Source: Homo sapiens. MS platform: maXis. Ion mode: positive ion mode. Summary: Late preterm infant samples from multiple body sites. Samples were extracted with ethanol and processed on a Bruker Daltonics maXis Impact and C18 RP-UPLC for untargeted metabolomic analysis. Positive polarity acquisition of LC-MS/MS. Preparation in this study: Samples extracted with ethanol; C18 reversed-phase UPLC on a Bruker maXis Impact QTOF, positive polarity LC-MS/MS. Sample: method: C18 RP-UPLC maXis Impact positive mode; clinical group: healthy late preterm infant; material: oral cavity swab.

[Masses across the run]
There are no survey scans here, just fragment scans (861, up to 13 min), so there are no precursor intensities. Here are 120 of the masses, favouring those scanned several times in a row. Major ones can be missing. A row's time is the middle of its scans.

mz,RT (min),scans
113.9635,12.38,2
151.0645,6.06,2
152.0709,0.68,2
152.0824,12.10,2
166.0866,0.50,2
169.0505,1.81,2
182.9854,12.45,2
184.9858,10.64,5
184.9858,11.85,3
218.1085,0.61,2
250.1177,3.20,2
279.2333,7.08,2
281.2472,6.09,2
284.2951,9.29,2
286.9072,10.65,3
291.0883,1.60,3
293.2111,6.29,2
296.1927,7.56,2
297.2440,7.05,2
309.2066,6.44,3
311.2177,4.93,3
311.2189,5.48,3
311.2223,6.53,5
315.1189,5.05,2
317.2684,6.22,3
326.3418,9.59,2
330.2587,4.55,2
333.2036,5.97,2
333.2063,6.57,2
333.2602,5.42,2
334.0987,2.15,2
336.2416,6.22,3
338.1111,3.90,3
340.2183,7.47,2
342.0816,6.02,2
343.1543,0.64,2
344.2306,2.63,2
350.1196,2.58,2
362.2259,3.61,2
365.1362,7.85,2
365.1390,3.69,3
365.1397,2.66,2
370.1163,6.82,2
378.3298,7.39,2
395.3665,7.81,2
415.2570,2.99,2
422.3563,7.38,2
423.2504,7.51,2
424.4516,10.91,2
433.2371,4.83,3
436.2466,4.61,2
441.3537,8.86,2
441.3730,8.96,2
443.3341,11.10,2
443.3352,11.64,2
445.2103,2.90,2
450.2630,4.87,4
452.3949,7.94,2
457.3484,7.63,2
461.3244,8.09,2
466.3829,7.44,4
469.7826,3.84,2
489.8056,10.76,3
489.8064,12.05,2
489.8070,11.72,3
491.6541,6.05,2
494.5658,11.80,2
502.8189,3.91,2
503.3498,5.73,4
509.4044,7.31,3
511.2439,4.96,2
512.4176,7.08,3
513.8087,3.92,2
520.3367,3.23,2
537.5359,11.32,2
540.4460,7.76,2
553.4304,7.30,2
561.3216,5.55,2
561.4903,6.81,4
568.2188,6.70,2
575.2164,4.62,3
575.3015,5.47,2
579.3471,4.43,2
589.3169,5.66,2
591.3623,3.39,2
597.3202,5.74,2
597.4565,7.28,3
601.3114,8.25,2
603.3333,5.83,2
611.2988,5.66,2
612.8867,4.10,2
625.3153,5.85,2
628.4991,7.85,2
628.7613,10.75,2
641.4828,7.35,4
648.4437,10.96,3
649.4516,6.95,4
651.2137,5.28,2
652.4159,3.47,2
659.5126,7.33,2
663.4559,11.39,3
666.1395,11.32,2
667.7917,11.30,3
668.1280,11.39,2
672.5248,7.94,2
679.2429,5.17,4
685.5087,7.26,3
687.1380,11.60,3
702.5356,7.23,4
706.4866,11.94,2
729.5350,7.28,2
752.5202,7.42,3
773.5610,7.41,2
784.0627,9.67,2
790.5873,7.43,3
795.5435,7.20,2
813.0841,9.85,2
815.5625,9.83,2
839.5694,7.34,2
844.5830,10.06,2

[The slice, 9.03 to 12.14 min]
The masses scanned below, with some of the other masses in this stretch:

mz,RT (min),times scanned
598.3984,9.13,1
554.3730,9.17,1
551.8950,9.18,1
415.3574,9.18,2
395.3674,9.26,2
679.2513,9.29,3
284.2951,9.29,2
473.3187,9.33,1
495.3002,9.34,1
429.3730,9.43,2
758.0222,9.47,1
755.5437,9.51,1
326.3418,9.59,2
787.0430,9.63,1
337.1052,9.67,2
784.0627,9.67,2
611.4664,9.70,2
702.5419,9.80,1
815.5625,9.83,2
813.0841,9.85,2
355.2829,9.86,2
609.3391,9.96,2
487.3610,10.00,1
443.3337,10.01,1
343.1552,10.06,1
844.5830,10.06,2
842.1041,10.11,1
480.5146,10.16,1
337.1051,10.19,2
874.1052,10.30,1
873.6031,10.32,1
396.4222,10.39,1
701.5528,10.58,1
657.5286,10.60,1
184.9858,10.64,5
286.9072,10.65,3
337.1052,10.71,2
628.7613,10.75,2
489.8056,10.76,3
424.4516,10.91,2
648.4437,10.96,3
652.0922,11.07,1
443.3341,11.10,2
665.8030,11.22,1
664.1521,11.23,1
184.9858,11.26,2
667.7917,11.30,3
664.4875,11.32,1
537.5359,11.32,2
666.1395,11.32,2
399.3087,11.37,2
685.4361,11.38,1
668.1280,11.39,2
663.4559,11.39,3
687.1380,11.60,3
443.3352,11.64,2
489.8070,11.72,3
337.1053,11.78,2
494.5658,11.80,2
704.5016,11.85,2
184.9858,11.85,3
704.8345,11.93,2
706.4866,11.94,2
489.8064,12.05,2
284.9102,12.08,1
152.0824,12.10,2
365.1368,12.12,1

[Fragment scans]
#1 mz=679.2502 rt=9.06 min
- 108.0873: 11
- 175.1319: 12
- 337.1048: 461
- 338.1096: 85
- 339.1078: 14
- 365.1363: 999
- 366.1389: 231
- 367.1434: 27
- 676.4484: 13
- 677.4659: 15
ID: Formula candidates: C29H43O18+, score 0.38. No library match.

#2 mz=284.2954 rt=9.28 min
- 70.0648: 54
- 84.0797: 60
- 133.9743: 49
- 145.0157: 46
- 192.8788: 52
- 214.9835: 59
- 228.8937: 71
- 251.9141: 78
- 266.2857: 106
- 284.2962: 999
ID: Losses from the precursor: H2O to 266.2857. Tentative composition C18H38NO+.

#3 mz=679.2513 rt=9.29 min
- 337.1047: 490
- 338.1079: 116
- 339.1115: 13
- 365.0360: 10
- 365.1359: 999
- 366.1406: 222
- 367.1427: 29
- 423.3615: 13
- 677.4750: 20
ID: Formula candidates: C29H43O18+, score 0.23. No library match.

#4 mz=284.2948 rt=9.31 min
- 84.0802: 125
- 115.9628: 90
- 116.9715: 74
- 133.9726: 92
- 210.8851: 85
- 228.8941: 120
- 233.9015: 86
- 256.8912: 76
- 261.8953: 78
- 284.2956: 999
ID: Ion C18H38NO+, likely [M+H]+ of C18H37NO; structure open.

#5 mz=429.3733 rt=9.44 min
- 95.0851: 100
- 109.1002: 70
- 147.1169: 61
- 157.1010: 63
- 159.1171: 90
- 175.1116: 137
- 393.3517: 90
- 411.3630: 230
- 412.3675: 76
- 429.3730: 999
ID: Losses from the precursor: H2O to 411.3630, 2 H2O to 393.3517. [M+H]+ of C29H48O2; a weak lead is CCC(CCC(C)C1CCC2C3C(=O)C=C4CC(O)CCC4(C)C3CCC12C)C(C)C or something close to it. Confidence 0.51.
Chance of each structure for C29H48O2 [M+H]+:
CCC(CCC(C)C1CCC2C3C(=O)C=C4CC(O)CCC4(C)C3CCC12C)C(C)C: 24%
6alpha-hydroxystigmast-4-en-3-one, CCC(CCC(C)C1CCC2C3CC(O)C4=CC(=O)CCC4(C)C3CCC12C)C(C)C: 10%
CCC(CCC(C)C1CCC2C3C(C=O)=C4CC(O)CCC4(C)C3CCC12C)C(C)C: 5%
other: 61%

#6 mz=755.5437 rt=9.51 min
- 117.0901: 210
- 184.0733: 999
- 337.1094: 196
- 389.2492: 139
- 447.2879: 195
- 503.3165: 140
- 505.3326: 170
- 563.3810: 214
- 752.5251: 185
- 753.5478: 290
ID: No confident formula. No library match.

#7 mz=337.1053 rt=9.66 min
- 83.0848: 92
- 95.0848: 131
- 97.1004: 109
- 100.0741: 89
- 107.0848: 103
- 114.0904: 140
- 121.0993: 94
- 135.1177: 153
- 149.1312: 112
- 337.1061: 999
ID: Tentative composition C18H18NaO5+. This scan alone may not settle the call.

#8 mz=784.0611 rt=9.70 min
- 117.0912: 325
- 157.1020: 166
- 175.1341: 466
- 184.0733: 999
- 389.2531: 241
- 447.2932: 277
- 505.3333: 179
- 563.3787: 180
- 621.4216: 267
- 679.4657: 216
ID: Small ions: 157.1020 C12H13+. No confident formula. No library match.

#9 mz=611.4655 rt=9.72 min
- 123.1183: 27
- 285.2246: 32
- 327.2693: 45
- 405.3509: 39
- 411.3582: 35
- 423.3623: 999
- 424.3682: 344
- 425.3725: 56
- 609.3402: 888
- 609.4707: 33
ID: Fragment formulas: 423.3623 C30H47O+, 327.2693 C23H35O+. Ion C39H63O5+, likely [M+H]+ of C39H62O5; structure open. Confidence 0.87. Class: Prenol lipids.

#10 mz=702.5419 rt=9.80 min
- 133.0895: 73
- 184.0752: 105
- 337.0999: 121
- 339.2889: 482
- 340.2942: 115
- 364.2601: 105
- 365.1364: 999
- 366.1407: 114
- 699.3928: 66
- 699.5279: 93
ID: Tentative composition C39H77NO7P+. This scan alone may not settle the call.

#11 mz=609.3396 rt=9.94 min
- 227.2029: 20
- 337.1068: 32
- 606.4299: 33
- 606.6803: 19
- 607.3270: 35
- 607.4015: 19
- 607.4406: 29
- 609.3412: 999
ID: Tentative composition C34H50NaO8+. This scan alone may not settle the call.

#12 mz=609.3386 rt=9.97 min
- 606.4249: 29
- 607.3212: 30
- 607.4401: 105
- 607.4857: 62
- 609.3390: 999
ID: Tentative composition C34H50NaO8+. This scan alone may not settle the call.

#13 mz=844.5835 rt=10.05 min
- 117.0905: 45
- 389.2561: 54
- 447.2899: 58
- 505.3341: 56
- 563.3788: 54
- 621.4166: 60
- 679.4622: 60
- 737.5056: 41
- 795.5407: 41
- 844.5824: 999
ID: No confident formula. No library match.

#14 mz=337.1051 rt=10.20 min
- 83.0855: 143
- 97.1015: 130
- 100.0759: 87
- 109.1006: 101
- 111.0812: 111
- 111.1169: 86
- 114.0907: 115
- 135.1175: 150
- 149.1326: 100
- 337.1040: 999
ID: Tentative composition C18H18NaO5+. This scan alone may not settle the call. Confidence 0.68.

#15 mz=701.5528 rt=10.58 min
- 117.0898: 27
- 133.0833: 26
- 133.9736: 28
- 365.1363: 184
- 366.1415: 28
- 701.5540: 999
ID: Tentative composition C38H78NaO9+. This ion alone may not settle the call.

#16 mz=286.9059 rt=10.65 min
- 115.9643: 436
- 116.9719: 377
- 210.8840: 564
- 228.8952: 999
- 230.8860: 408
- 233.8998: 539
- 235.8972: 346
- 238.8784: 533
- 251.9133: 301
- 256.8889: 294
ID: Reads as inorganic or metal-containing ion. Confidence 0.80.

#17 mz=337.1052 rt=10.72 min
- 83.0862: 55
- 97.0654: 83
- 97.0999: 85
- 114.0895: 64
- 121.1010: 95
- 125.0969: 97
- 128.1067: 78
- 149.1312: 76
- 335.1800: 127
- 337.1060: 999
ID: Tentative composition C18H18NaO5+. This ion alone may not settle the call.

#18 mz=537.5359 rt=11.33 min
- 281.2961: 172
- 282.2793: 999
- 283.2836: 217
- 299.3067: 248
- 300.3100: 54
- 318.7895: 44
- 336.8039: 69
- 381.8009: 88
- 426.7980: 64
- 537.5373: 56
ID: Peaks explained: 299.3067 C18H39N2O+, 282.2793 C18H36NO+. [M+H]+ of C34H68N2O2; a weak lead is N-[2-(hexadecanoylamino)ethyl]hexadecanamide, CCCCCCCCCCCCCCCC(=O)NCCNC(=O)CCCCCCCCCCCCCCC or something close to it. Confidence 0.66. Class: Fatty Acyls.

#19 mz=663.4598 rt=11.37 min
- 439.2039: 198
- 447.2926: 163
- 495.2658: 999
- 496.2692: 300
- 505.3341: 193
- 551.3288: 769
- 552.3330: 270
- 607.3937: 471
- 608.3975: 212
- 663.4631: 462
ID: C42H63O4P, [M+H]+: Tris(2,4-di-tert-butylphenyl)phosphate or an isomer (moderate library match). CC(C)(C)c1ccc(OP(=O)(Oc2ccc(C(C)(C)C)cc2C(C)(C)C)Oc2ccc(C(C)(C)C)cc2C(C)(C)C)c(C(C)(C)C)c1

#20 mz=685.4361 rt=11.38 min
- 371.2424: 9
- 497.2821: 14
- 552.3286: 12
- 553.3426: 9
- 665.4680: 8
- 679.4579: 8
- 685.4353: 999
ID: Appears at about the same time as scan 19, and together they fit one molecule, C42H63O4P, as [M+H]+ there and [M+Na]+ here. That would make the ion C42H63NaO4P+.

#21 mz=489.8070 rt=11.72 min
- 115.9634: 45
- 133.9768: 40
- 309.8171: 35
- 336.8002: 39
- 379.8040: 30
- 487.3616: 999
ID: Reads as inorganic or metal-containing ion. Confidence 0.80.

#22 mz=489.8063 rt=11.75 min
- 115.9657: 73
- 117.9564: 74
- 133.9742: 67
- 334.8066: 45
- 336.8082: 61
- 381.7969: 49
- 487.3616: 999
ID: Reads as inorganic or metal-containing ion. This scan alone may not settle the call. Confidence 0.77.

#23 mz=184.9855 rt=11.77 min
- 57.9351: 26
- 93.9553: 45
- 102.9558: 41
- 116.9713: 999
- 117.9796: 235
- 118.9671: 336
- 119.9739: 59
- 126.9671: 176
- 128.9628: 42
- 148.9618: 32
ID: Reads as inorganic or metal-containing ion. Confidence 0.80.

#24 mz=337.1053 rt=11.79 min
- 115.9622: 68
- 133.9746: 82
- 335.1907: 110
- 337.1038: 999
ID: Tentative composition C27H13+. May be an in-source fragment.

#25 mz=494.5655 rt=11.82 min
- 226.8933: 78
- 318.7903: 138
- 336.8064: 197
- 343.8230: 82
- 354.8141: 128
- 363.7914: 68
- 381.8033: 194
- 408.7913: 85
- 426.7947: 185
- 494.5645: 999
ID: Reads as inorganic or metal-containing ion. Confidence 0.80.

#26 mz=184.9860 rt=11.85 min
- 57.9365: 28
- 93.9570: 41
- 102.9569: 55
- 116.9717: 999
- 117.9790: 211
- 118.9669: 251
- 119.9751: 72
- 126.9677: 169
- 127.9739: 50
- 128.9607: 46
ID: Reads as inorganic or metal-containing ion. Confidence 0.80.

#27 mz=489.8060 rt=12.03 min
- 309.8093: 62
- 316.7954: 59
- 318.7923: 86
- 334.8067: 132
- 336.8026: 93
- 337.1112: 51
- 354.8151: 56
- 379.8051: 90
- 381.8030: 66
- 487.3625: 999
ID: Reads as inorganic or metal-containing ion. Confidence 0.80.

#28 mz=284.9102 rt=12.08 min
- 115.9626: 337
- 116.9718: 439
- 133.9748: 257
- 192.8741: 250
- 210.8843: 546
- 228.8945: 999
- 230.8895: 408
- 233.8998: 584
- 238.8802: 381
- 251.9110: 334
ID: Reads as inorganic or metal-containing ion. Confidence 0.80.

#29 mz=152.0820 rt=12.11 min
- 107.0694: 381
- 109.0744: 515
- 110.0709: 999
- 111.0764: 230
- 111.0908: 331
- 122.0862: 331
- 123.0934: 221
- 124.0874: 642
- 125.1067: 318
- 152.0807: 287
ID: Losses from the precursor: CO to 124.0874, C2H2O to 110.0709. The ion is C7H10N3O+. This scan alone may not settle the call.

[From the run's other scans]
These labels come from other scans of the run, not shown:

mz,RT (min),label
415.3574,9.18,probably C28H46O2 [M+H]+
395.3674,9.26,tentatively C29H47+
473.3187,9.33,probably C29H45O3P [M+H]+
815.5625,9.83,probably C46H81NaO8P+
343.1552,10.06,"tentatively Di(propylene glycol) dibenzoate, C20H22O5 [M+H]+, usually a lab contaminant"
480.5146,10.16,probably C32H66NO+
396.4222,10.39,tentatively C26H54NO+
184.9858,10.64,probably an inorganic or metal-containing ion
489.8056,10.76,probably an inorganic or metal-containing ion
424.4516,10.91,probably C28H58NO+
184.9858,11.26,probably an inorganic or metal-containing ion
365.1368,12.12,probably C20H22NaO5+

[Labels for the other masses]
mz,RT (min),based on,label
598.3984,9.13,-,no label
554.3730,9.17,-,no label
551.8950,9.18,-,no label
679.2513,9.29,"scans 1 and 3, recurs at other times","no label (perhaps background, or a peak's tail)"
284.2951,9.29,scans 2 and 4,probably C18H37NO [M+H]+
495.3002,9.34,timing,probably [M+Na]+ of the molecule that gives 473.3187 (C29H45O3P)
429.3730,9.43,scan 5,"tentatively CCC(CCC(C)C1CCC2C3C(=O)C=C4CC(O)CCC4(C)C3CCC12C)C(C)C or an isomer, C29H48O2 [M+H]+"
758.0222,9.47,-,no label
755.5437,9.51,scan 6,no label
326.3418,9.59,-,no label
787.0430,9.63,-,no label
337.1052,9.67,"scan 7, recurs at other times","tentatively C18H18NaO5+ (perhaps background, or a peak's tail)"
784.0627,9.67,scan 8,no label
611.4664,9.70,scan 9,probably C39H62O5 [M+H]+
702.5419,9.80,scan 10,tentatively C39H77NO7P+
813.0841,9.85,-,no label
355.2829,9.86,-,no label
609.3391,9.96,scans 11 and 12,tentatively C34H50NaO8+
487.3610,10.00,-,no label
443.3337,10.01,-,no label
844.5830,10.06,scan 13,no label
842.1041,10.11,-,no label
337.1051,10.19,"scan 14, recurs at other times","tentatively C18H18NaO5+ (perhaps background, or a peak's tail)"
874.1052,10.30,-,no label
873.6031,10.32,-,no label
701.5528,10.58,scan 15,tentatively C38H78NaO9+
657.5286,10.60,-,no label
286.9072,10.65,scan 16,probably an inorganic or metal-containing ion
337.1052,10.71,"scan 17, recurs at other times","tentatively C18H18NaO5+ (perhaps background, or a peak's tail)"
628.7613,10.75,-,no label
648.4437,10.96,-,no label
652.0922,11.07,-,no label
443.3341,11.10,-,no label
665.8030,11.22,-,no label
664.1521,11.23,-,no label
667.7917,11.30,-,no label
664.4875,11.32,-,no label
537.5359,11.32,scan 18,"tentatively N-[2-(hexadecanoylamino)ethyl]hexadecanamide or an isomer, C34H68N2O2 [M+H]+, usually a lab contaminant"
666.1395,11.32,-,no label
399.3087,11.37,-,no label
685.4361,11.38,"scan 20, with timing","probably [M+Na]+ of the molecule that gives 663.4559 (tentatively Tris(2,4-di-tert-butylphenyl)phosphate or an isomer), usually a lab contaminant"
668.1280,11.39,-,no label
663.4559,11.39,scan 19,"tentatively Tris(2,4-di-tert-butylphenyl)phosphate or an isomer, C42H63O4P [M+H]+, usually a lab contaminant"
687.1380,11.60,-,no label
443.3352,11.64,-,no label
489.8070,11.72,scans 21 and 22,probably an inorganic or metal-containing ion
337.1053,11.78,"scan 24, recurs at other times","tentatively C27H13+ (perhaps background, or a peak's tail)"
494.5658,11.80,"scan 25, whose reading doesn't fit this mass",no label
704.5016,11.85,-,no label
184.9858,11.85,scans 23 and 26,probably an inorganic or metal-containing ion
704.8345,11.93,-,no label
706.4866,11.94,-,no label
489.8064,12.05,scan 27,probably an inorganic or metal-containing ion
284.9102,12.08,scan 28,probably an inorganic or metal-containing ion
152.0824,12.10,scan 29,probably C7H10N3O+

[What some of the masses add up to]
- At 9.33 min, 2 masses probably come from one molecule, C29H45O3P: 473.3187 [M+H]+ and 495.3002 [M+Na]+.
- At 11.39 min, 2 masses probably come from one molecule, tentatively Tris(2,4-di-tert-butylphenyl)phosphate or an isomer (C42H63O4P), usually a lab contaminant: 663.4559 [M+H]+ and 685.4361 [M+Na]+.